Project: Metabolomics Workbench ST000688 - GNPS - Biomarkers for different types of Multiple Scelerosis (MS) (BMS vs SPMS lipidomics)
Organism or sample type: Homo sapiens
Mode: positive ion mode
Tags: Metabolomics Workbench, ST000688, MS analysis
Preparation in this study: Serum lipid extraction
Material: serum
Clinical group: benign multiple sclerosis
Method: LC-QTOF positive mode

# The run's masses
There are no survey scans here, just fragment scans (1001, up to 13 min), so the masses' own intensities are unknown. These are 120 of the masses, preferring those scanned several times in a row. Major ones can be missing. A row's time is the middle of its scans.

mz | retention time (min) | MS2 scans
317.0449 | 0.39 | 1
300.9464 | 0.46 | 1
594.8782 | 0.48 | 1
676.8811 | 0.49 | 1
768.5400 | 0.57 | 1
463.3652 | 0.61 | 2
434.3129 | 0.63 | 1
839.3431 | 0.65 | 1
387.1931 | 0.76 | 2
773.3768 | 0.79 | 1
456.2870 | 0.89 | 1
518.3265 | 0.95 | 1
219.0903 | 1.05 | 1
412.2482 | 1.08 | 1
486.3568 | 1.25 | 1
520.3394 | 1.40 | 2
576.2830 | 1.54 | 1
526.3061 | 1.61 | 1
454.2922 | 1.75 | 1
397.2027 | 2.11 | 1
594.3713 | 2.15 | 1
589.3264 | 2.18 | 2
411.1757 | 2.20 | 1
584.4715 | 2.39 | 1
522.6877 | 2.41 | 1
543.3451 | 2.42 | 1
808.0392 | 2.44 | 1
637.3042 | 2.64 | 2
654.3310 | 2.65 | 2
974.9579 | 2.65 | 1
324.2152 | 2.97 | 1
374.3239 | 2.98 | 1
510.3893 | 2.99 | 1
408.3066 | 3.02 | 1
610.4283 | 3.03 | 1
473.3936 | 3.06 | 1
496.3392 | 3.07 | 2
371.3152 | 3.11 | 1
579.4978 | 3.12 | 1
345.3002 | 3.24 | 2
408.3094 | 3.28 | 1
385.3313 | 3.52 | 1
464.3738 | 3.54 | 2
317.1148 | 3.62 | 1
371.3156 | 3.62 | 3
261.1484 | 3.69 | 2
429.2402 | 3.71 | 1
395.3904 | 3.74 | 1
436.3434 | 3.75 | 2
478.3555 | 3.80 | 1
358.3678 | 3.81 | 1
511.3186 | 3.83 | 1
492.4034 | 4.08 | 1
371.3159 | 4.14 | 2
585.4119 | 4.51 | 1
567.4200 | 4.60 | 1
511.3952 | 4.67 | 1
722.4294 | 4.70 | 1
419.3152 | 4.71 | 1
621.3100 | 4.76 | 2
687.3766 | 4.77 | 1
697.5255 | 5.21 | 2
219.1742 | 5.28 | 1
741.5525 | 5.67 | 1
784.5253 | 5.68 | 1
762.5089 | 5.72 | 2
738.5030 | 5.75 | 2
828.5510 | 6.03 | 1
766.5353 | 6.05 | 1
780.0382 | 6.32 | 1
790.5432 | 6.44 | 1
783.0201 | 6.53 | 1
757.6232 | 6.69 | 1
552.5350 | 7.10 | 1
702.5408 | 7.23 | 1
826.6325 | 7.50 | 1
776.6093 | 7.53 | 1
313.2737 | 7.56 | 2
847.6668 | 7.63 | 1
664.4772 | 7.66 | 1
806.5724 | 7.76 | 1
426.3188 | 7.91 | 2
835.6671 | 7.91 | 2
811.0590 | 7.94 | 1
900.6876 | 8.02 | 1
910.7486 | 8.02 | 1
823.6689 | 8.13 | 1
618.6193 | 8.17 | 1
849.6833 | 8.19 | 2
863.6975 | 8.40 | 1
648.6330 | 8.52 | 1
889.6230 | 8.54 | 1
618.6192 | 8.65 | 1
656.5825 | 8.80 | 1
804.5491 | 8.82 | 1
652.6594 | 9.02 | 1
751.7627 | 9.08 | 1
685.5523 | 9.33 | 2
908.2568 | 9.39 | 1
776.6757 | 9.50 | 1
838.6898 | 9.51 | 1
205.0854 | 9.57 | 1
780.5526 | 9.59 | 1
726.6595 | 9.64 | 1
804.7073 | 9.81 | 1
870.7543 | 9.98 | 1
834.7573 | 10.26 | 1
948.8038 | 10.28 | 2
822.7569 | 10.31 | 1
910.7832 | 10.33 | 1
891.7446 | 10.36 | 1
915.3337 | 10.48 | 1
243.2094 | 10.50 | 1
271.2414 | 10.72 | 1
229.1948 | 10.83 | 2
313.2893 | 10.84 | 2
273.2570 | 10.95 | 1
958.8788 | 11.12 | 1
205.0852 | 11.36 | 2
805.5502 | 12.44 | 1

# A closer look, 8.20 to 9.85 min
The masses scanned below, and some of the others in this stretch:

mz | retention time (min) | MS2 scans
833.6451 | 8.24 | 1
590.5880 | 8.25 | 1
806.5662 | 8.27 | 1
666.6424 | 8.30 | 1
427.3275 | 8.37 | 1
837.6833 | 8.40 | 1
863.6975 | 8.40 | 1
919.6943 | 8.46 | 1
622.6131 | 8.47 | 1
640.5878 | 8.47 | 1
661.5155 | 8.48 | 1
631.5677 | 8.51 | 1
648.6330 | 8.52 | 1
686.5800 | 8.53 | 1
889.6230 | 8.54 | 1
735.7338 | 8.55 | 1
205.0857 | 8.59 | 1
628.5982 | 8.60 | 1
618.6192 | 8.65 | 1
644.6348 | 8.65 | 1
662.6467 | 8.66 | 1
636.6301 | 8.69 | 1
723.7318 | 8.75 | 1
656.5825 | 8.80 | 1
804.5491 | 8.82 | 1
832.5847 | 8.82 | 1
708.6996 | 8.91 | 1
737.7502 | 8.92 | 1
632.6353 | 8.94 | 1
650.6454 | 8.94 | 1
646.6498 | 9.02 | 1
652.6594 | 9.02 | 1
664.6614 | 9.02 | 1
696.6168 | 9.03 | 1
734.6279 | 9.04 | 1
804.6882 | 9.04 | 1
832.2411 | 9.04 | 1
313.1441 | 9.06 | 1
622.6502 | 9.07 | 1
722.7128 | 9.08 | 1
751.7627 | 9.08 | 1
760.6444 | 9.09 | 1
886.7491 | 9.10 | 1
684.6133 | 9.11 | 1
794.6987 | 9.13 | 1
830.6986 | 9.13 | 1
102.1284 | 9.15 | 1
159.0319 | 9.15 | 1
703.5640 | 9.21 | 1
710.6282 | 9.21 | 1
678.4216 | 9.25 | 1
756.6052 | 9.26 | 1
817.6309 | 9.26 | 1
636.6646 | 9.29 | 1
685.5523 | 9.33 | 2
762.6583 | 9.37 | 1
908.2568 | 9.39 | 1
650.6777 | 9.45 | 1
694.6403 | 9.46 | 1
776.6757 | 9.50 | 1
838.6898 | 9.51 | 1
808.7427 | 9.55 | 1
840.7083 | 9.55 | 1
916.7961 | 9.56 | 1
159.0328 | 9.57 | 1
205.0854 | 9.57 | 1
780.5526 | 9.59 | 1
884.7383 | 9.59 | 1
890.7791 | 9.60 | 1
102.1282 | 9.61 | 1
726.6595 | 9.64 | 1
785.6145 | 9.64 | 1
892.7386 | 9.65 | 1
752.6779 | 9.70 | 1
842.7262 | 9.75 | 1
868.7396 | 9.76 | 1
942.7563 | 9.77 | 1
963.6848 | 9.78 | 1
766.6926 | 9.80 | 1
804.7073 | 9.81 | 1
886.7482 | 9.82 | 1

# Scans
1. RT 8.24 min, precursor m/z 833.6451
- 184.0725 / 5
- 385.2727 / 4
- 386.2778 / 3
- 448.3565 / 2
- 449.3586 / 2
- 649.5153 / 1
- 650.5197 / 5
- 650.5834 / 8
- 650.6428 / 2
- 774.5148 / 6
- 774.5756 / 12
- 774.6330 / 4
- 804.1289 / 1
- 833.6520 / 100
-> Probably SM 42:3;O2, C47H91N2O6P, as [M+Na]+. Estimated probability 0.87.
Annotated peaks:
- 650.6428 C42H84NO3+
- 774.5756 C44H82NNaO6P+ (C3H9N lost)
- 833.6520 C47H91N2NaO6P+ precursor

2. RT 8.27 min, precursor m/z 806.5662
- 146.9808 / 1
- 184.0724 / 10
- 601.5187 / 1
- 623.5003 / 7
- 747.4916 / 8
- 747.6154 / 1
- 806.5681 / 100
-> Probably PC 38:6, C46H80NO8P, as [M+H]+. This scan alone may not settle the call. Estimated probability 0.73.
Annotated peaks:
- 184.0724 C5H15NO4P+
- 601.5187 C39H69O4+
- 747.4916 C43H72O8P+ (C3H9N lost)
- 806.5681 C46H81NO8P+ precursor

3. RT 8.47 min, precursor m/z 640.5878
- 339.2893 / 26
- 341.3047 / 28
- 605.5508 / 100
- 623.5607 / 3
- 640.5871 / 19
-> [M+NH4]+ of DG 18:0_18:1, C39H74O5 (rule-based lipid annotation).
Annotated peaks:
- 339.2893 C21H39O3+
- 341.3047 C21H41O3+
- 605.5508 C39H73O4+ (H2O + NH3 lost)
- 640.5871 C39H78NO5+ precursor

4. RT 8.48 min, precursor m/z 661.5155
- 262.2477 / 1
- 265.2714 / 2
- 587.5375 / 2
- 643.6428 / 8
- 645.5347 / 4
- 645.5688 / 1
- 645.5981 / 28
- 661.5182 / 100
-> Comes out with scan 3, and the two masses fit one molecule, C39H74O5, as [M+NH4]+ there and [M+K]+ here. So this ion is probably C39H74KO5+.

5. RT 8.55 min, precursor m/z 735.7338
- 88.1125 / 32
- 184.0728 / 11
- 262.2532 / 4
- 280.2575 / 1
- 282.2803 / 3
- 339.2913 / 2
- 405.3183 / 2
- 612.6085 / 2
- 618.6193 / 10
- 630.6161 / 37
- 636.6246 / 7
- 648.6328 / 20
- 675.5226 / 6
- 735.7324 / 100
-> Tentative formulas, best first: C47H95N2O3+ 0.28. By mass alone: 88.1125 C5H14N+.

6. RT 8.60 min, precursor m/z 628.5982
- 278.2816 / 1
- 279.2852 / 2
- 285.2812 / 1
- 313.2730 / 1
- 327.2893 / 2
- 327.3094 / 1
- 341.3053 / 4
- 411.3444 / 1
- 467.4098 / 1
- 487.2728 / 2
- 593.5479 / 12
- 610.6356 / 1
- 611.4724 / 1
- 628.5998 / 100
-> The ion is C40H79NNaO2+. Another ion of the same compound would help confirm this.

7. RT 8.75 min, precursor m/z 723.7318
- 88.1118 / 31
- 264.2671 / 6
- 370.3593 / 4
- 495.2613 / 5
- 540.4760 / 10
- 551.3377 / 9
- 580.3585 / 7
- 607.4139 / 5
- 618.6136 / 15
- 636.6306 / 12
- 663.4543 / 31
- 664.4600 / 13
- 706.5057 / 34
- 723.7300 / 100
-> By mass alone: 88.1118 C5H14N+.

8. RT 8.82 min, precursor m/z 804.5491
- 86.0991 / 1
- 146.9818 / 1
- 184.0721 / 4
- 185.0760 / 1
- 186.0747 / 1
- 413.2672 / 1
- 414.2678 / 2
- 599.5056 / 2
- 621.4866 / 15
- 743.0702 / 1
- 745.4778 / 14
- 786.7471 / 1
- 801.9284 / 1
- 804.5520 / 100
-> C44H80NNaO8P+; most likely C44H80NO8P as [M+Na]+. No structure assigned. Estimated probability 0.72. Likely class: Glycerophospholipids.
Annotated peaks:
- 146.9818 C2H5NaO4P+
- 599.5056 C39H67O4+
- 745.4778 C41H71NaO8P+ (C3H9N lost)
- 804.5520 C44H80NNaO8P+ precursor

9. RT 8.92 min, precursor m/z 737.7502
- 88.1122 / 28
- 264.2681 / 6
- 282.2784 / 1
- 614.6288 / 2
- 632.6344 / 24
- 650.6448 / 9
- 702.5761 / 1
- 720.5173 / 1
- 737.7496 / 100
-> Tentative formulas, best first: C47H97N2O3+ 0.25. By mass alone: 88.1122 C5H14N+.

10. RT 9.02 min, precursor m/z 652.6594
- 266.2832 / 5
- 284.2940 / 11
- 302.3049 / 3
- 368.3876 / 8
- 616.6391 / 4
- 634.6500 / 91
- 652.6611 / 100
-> Cer 42:0;O2, C42H85NO3, [M+H]+ (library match). Compound class: ceramide.
Annotated peaks:
- 266.2832 C18H36N+
- 284.2940 C18H38NO+
- 302.3049 C18H40NO2+
- 368.3876 C24H50NO+
- 616.6391 C42H82NO+ (2 H2O lost)
- 634.6500 C42H84NO2+ (H2O lost)
- 652.6611 C42H86NO3+ precursor

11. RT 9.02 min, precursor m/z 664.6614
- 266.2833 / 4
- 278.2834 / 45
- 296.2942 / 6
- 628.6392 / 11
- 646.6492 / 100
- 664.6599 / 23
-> The ion is C43H86NO3+. Estimated probability 1.00. Likely class: Sphingolipids.
Annotated peaks:
- 278.2834 C19H36N+
- 296.2942 C19H38NO+
- 628.6392 C43H82NO+ (2 H2O lost)
- 646.6492 C43H84NO2+ (H2O lost)
- 664.6599 C43H86NO3+ precursor

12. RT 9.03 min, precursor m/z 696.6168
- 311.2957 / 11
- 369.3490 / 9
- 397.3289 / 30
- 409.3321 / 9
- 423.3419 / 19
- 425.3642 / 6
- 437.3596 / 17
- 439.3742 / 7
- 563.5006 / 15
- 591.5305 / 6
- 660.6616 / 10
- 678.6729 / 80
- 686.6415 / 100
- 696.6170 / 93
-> [M+NH4]+ of TG 39:1, C42H78O6 (rule-based lipid annotation).
Annotated peaks:
- 311.2957 C20H39O2+
- 369.3490 C27H45+
- 397.3289 C24H45O4+
- 409.3321 C25H45O4+
- 423.3419 C26H47O4+
- 425.3642 C26H49O4+
- 437.3596 C27H49O4+
- 439.3742 C27H51O4+
- 563.5006 C36H67O4+
- 591.5305 C38H71O4+
- 696.6170 C42H82NO6+ precursor

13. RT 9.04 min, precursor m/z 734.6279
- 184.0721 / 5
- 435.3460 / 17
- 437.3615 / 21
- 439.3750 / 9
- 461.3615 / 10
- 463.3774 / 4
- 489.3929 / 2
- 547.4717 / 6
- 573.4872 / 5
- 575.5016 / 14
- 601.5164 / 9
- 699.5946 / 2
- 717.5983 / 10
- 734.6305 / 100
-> [M+NH4]+ of TG 42:3, C45H80O6 (rule-based lipid annotation).
Annotated peaks:
- 435.3460 C27H47O4+
- 437.3615 C27H49O4+
- 439.3750 C27H51O4+
- 461.3615 C29H49O4+
- 463.3774 C29H51O4+
- 489.3929 C31H53O4+
- 547.4717 C35H63O4+
- 573.4872 C37H65O4+
- 575.5016 C37H67O4+
- 601.5164 C39H69O4+
- 699.5946 C45H79O5+ (H2O + NH3 lost)
- 717.5983 C45H81O6+ (NH3 lost)
- 734.6305 C45H84NO6+ precursor

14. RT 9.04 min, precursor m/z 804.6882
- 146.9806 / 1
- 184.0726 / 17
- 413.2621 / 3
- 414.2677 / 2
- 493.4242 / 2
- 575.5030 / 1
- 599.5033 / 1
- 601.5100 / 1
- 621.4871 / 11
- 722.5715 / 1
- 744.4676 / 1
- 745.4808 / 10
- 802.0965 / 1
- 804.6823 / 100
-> C46H95NO7P+; most likely C46H94NO7P as [M+H]+. No structure assigned. Estimated probability 0.85. Likely class: Glycerophospholipids.
Annotated peaks:
- 184.0726 C5H15NO4P+
- 621.4871 C34H70O7P+
- 804.6823 C46H95NO7P+ precursor

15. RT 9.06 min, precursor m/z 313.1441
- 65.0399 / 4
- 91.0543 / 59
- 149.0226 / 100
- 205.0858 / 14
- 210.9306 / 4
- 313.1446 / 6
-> Likely Benzyl butyl phthalate, CCCCOC(=O)c1ccccc1C(=O)OCc1ccccc1 or a close isomer (C19H20O4, [M+H]+). Estimated probability 0.81. Likely class: Benzene and substituted derivatives.
Annotated peaks:
- 91.0543 C7H7+
- 149.0226 C8H5O3+
- 205.0858 C12H13O3+
- 313.1446 C19H21O4+ precursor
Possible structures for C19H20O4 [M+H]+ (probability):
- Benzyl butyl phthalate, CCCCOC(=O)c1ccccc1C(=O)OCc1ccccc1 (45%)
- other (55%)

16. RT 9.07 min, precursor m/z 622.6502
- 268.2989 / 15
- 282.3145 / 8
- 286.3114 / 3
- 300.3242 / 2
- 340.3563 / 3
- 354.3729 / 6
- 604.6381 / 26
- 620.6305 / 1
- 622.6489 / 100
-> C41H84NO2+; most likely C41H83NO2 as [M+H]+. No structure assigned. Estimated probability 0.98.
Annotated peaks:
- 268.2989 C18H38N+
- 282.3145 C19H40N+
- 286.3114 C18H40NO+
- 300.3242 C19H42NO+
- 340.3563 C22H46NO+
- 354.3729 C23H48NO+
- 604.6381 C41H82NO+ (H2O lost)
- 622.6489 C41H84NO2+ precursor
Possible structures for C41H83NO2 [M+H]+ (probability):
- CCCCCCCCCCCCCCCCCCCCCCC(=O)NC(C)C(O)CCCCCCCCCCCCCCC (in silico) (11%)
- other (89%)

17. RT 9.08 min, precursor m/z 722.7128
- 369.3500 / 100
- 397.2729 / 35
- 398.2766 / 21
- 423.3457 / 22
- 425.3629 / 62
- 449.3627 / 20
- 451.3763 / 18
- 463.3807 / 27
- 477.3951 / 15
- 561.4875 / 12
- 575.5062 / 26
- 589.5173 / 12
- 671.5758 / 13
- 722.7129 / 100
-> Tentative formulas, best first: C50H92NO+ 0.14.

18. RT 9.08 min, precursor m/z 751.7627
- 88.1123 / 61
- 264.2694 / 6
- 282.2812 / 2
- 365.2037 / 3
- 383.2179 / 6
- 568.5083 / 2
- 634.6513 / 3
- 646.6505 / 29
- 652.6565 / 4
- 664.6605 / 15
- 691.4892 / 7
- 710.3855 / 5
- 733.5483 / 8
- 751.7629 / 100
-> Tentative formulas, best first: C48H99N2O3+ 0.14. By mass alone: 88.1123 C5H14N+.

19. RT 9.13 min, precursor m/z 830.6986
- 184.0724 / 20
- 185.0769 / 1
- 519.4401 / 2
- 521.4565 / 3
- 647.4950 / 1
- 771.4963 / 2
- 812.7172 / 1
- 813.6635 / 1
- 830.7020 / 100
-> Lipid: PC O-40:1 (C48H96NO7P, [M+H]+).
Annotated peaks:
- 184.0724 C5H15NO4P+
- 521.4565 C33H61O4+
- 647.4950 C36H72O7P+
- 813.6635 C48H94O7P+ (NH3 lost)
- 830.7020 C48H97NO7P+ precursor

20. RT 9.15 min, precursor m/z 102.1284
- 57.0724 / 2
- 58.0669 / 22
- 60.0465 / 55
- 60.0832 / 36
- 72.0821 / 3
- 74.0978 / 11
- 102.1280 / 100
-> Ion formula probably C6H16N+.

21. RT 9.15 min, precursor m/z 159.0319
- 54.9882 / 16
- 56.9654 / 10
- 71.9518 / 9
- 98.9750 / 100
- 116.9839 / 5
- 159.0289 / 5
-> Reads as inorganic or metal-containing ion. Estimated probability 0.80.

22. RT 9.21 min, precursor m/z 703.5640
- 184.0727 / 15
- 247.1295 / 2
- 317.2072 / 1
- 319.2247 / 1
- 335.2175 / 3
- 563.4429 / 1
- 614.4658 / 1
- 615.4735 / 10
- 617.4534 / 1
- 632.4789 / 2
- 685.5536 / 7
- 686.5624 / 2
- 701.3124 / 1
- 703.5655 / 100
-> Tentative formulas, best first: C45H76NaO4+ 0.27. Mass differences fit H2O to 685.5536.

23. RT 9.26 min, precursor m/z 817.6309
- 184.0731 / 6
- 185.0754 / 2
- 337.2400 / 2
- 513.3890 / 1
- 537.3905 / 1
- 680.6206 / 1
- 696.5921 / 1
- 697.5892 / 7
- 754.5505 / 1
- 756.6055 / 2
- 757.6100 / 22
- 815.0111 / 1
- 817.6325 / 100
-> Ion formula probably C51H86NaO6+.

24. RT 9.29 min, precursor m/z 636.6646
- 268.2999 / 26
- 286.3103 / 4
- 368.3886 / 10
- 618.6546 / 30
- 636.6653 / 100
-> [M+H]+ of C42H85NO2; a weak lead is N-[(2S,3R)-3-hydroxyoctadecan-2-yl]tetracosanamide, CCCCCCCCCCCCCCCCCCCCCCCC(=O)NC(C)C(O)CCCCCCCCCCCCCCC or something close to it. Estimated probability 0.53.
Annotated peaks:
- 268.2999 C18H38N+
- 286.3103 C18H40NO+
- 368.3886 C24H50NO+
- 618.6546 C42H84NO+ (H2O lost)
- 636.6653 C42H86NO2+ precursor

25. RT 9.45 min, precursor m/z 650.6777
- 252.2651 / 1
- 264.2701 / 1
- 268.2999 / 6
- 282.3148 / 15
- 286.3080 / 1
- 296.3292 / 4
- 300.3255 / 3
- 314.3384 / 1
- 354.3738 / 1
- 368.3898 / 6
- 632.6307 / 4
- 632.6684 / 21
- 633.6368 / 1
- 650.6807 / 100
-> C43H88NO2+; most likely C43H87NO2 as [M+H]+. No structure assigned. Estimated probability 0.92. Likely class: Sphingolipids.
Annotated peaks:
- 264.2701 C18H34N+
- 268.2999 C18H38N+
- 282.3148 C19H40N+
- 286.3080 C18H40NO+
- 296.3292 C20H42N+
- 300.3255 C19H42NO+
- 314.3384 C20H44NO+
- 354.3738 C23H48NO+
- 368.3898 C24H50NO+
- 632.6684 C43H86NO+ (H2O lost)
- 650.6807 C43H88NO2+ precursor
Possible structures for C43H87NO2 [M+H]+ (probability):
- CCCCCCCCCCCCCCCCCCCCCCCC(=O)NC(CC)C(O)CCCCCCCCCCCCCCC (in silico) (8%)
- CCCCCCCCCCCCCCCCCCCCCCCC(=O)NC(C)C(O)CCCCCCCCCCCCCCCC (in silico) (7%)
- other (85%)

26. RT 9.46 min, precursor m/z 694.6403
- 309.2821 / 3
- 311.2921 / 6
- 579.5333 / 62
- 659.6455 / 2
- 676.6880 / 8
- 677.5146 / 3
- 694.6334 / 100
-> Comes out with scan 25, and the two masses fit one molecule, C43H87NO2, as [M+H]+ there and [M+2Na-H]+ here. From this scan alone: Reads as inorganic or metal-containing ion. Estimated probability 0.80.

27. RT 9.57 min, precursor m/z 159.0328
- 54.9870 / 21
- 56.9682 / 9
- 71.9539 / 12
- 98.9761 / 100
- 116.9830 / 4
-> Reads as inorganic or metal-containing ion. Estimated probability 0.80.

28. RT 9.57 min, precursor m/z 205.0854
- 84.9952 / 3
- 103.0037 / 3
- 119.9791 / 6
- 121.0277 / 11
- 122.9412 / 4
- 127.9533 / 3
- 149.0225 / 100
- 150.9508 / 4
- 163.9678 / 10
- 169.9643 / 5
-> Likely Monobutyl phthalate, CCCCOC(=O)c1ccccc1C(=O)O or a close isomer (C12H14O4, [M+H-H2O]+). Estimated probability 0.83. Likely class: Benzene and substituted derivatives.
Annotated peaks:
- 121.0277 C7H5O2+ (C5H8O lost)
- 149.0225 C8H5O3+ (C4H8 lost)
Possible structures for C12H14O4 [M+H-H2O]+ (probability):
- Monobutyl phthalate, CCCCOC(=O)c1ccccc1C(=O)O (40%)
- other (60%)

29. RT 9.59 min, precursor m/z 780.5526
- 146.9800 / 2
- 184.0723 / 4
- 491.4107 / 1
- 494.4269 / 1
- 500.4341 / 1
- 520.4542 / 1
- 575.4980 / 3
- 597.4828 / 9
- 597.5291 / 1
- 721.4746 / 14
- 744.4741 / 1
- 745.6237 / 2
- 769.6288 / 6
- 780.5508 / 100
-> Probably PC 34:2, C42H80NO8P, as [M+Na]+. Another ion of the same compound would help confirm this. Estimated probability 0.74.
Annotated peaks:
- 146.9800 C2H5NaO4P+
- 491.4107 C31H55O4+
- 597.5291 C35H75NaO3P+
- 721.4746 C39H71NaO8P+ (C3H9N lost)
- 780.5508 C42H80NNaO8P+ precursor

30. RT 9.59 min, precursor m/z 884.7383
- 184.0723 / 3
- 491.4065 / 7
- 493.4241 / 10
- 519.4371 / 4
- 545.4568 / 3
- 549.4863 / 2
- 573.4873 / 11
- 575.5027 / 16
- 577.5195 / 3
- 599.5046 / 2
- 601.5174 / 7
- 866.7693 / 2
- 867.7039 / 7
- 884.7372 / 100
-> Ion formula probably C55H98NO7+.
Annotated peaks:
- 491.4065 C31H55O4+
- 493.4241 C31H57O4+
- 519.4371 C33H59O4+
- 545.4568 C35H61O4+
- 549.4863 C35H65O4+
- 573.4873 C37H65O4+
- 575.5027 C37H67O4+
- 577.5195 C37H69O4+
- 599.5046 C39H67O4+
- 601.5174 C39H69O4+
- 867.7039 C55H95O7+ (NH3 lost)
- 884.7372 C55H98NO7+ precursor

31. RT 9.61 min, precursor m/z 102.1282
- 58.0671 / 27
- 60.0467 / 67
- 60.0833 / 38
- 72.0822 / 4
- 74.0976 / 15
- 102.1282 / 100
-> Ion formula probably C6H16N+. Some main peaks are unassigned, so the spectrum may be mixed.

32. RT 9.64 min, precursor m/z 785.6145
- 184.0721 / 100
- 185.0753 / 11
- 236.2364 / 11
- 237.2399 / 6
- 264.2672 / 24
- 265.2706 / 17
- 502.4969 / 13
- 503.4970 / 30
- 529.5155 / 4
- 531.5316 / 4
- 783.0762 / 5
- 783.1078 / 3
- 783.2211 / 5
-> Probably PC O-36:4, C44H82NO7P, as [M+NH4]+. Estimated probability 0.73.
Annotated peaks:
- 184.0721 C5H15NO4P+
- 236.2364 C16H30N+
- 264.2672 C18H34N+
- 502.4969 C34H64NO+
- 529.5155 C33H69O4+

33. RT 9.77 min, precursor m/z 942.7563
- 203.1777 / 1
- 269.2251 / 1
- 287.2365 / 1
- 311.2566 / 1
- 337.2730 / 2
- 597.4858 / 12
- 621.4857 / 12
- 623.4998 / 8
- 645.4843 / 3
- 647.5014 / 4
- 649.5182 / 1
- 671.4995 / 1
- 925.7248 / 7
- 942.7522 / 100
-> [M+NH4]+ of TG 58:11, C61H96O6 (rule-based lipid annotation).
Annotated peaks:
- 203.1777 C15H23+
- 269.2251 C20H29+
- 287.2365 C20H31O+
- 311.2566 C19H35O3+
- 337.2730 C21H37O3+
- 597.4858 C39H65O4+
- 621.4857 C41H65O4+
- 623.4998 C41H67O4+
- 645.4843 C43H65O4+
- 647.5014 C43H67O4+
- 649.5182 C43H69O4+
- 671.4995 C45H67O4+
- 925.7248 C61H97O6+ (NH3 lost)
- 942.7522 C61H100NO6+ precursor

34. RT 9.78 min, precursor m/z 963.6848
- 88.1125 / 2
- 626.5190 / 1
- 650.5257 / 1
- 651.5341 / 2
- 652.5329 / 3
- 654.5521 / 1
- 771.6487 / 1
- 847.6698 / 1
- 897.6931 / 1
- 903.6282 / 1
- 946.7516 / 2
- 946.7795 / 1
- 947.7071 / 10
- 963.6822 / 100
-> Elutes with scan 33, and together they fit one molecule, C61H96O6, as [M+NH4]+ there and [M+K]+ here. That would make the ion C61H96KO6+.

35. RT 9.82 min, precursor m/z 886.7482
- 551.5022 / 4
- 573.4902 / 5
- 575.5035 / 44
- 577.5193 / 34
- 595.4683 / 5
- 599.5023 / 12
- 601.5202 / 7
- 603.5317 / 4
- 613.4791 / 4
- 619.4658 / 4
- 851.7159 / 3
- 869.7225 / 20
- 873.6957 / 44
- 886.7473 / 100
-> The ion is C55H100NO7+. Estimated probability 0.98. Likely class: Glycerolipids.
Annotated peaks:
- 551.5022 C35H67O4+
- 573.4902 C37H65O4+
- 575.5035 C37H67O4+
- 577.5193 C37H69O4+
- 599.5023 C39H67O4+
- 601.5202 C39H69O4+
- 603.5317 C39H71O4+
- 613.4791 C39H65O5+
- 851.7159 C55H95O6+ (H2O + NH3 lost)
- 869.7225 C55H97O7+ (NH3 lost)
- 886.7473 C55H100NO7+ precursor

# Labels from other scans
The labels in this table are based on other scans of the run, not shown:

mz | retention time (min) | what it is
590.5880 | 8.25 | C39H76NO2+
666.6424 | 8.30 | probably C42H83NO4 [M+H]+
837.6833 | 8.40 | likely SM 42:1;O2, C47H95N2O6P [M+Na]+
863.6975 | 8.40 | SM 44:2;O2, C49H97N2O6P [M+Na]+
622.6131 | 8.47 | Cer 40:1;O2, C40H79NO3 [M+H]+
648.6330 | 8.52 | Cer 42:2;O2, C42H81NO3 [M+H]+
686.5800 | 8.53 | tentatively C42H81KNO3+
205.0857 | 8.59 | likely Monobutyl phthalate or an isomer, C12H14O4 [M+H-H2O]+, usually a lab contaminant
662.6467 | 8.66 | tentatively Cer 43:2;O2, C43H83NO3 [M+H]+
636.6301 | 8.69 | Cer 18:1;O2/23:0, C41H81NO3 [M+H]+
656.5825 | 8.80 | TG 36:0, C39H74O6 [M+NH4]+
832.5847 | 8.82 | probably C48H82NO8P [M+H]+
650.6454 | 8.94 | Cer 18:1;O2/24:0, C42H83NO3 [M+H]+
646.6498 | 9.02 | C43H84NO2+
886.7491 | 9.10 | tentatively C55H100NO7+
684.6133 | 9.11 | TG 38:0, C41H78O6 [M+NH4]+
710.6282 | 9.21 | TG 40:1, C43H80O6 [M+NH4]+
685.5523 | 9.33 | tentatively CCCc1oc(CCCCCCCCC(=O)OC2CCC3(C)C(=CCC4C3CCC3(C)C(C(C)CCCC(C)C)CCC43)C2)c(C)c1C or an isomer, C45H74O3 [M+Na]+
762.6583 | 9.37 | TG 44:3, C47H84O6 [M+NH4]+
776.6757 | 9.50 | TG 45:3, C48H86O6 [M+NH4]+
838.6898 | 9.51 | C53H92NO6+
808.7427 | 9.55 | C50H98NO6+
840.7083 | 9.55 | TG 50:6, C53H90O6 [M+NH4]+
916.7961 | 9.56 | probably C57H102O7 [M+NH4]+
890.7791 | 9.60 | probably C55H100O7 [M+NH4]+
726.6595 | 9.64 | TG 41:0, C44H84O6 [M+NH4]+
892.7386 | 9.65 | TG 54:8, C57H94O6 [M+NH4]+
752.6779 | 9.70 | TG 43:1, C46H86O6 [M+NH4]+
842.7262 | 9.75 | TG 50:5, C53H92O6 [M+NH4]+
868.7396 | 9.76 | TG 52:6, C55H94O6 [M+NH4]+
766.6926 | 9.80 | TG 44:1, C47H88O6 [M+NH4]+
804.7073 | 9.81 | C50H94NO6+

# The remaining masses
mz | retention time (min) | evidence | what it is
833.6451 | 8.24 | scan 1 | likely SM 42:3;O2, C47H91N2O6P [M+Na]+
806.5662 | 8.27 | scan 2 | likely PC 38:6, C46H80NO8P [M+H]+
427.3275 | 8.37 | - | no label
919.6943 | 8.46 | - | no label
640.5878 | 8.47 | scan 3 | DG 18:0_18:1, C39H74O5 [M+NH4]+
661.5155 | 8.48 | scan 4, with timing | probably [M+K]+ of the molecule that gives 640.5878 (DG 18:0_18:1)
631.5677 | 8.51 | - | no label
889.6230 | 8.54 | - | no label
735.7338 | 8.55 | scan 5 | no label
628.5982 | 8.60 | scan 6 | probably C40H79NNaO2+
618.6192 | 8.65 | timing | probably [M+H-H2O]+ of the molecule that gives 636.6301 (Cer 18:1;O2/23:0)
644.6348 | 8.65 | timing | probably [M+H-H2O]+ of the molecule that gives 662.6467 (tentatively Cer 43:2;O2)
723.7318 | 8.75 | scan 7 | no label
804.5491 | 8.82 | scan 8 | probably C44H80NO8P [M+Na]+
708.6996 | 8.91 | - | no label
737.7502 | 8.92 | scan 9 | no label
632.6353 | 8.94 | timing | probably [M+H-H2O]+ of the molecule that gives 650.6454 (Cer 18:1;O2/24:0)
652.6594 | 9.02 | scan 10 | putatively Cer 42:0;O2, C42H85NO3 [M+H]+
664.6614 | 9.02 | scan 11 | C43H86NO3+
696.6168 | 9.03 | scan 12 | TG 39:1, C42H78O6 [M+NH4]+
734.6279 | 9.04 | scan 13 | TG 42:3, C45H80O6 [M+NH4]+
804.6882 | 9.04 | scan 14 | probably C46H94NO7P [M+H]+
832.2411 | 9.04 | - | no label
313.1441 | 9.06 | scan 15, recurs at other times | likely Benzyl butyl phthalate or an isomer, C19H20O4 [M+H]+, usually a lab contaminant (perhaps background, or a peak's tail)
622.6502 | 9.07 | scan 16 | probably C41H83NO2 [M+H]+
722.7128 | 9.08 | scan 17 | no label
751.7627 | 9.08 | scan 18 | no label
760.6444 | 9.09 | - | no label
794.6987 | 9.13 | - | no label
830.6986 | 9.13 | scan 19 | PC O-40:1, C48H96NO7P [M+H]+
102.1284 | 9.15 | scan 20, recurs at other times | tentatively C6H16N+ (perhaps background, or a peak's tail)
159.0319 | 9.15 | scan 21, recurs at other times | probably an inorganic or metal-containing ion (perhaps background, or a peak's tail)
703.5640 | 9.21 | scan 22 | no label
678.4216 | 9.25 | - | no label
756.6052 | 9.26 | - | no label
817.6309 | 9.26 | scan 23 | tentatively C51H86NaO6+
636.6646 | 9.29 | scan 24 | tentatively N-[(2S,3R)-3-hydroxyoctadecan-2-yl]tetracosanamide or an isomer, C42H85NO2 [M+H]+
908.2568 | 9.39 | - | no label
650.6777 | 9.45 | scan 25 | probably C43H87NO2 [M+H]+
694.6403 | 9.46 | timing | probably [M+2Na-H]+ of the molecule that gives 650.6777 (C43H87NO2)
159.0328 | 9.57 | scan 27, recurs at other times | probably an inorganic or metal-containing ion (perhaps background, or a peak's tail)
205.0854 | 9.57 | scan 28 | likely Monobutyl phthalate or an isomer, C12H14O4 [M+H-H2O]+, usually a lab contaminant
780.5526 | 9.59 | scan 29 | likely PC 34:2, C42H80NO8P [M+Na]+
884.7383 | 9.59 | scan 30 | tentatively C55H98NO7+
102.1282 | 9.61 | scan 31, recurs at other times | tentatively C6H16N+ (the spectrum may be mixed) (perhaps background, or a peak's tail)
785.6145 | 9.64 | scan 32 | likely PC O-36:4, C44H82NO7P [M+NH4]+
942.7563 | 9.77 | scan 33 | TG 58:11, C61H96O6 [M+NH4]+
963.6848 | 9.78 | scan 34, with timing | probably [M+K]+ of the molecule that gives 942.7563 (TG 58:11)
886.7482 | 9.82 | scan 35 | C55H100NO7+

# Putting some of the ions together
- At 8.47 min, 2 masses probably come from one molecule, DG 18:0_18:1 (C39H74O5): 640.5878 [M+NH4]+ and 661.5155 [M+K]+.
- At 8.66 min, 2 masses probably come from one molecule, tentatively Cer 43:2;O2 (C43H83NO3): 662.6467 [M+H]+ and 644.6348 [M+H-H2O]+.
- At 8.69 min, 2 masses probably come from one molecule, Cer 18:1;O2/23:0 (C41H81NO3): 636.6301 [M+H]+ and 618.6192 [M+H-H2O]+.
- At 8.94 min, 2 masses probably come from one molecule, Cer 18:1;O2/24:0 (C42H83NO3): 650.6454 [M+H]+ and 632.6353 [M+H-H2O]+.
- At 9.45 min, 2 masses probably come from one molecule, C43H87NO2: 650.6777 [M+H]+ and 694.6403 [M+2Na-H]+.
- At 9.77 min, 2 masses probably come from one molecule, TG 58:11 (C61H96O6): 942.7563 [M+NH4]+ and 963.6848 [M+K]+.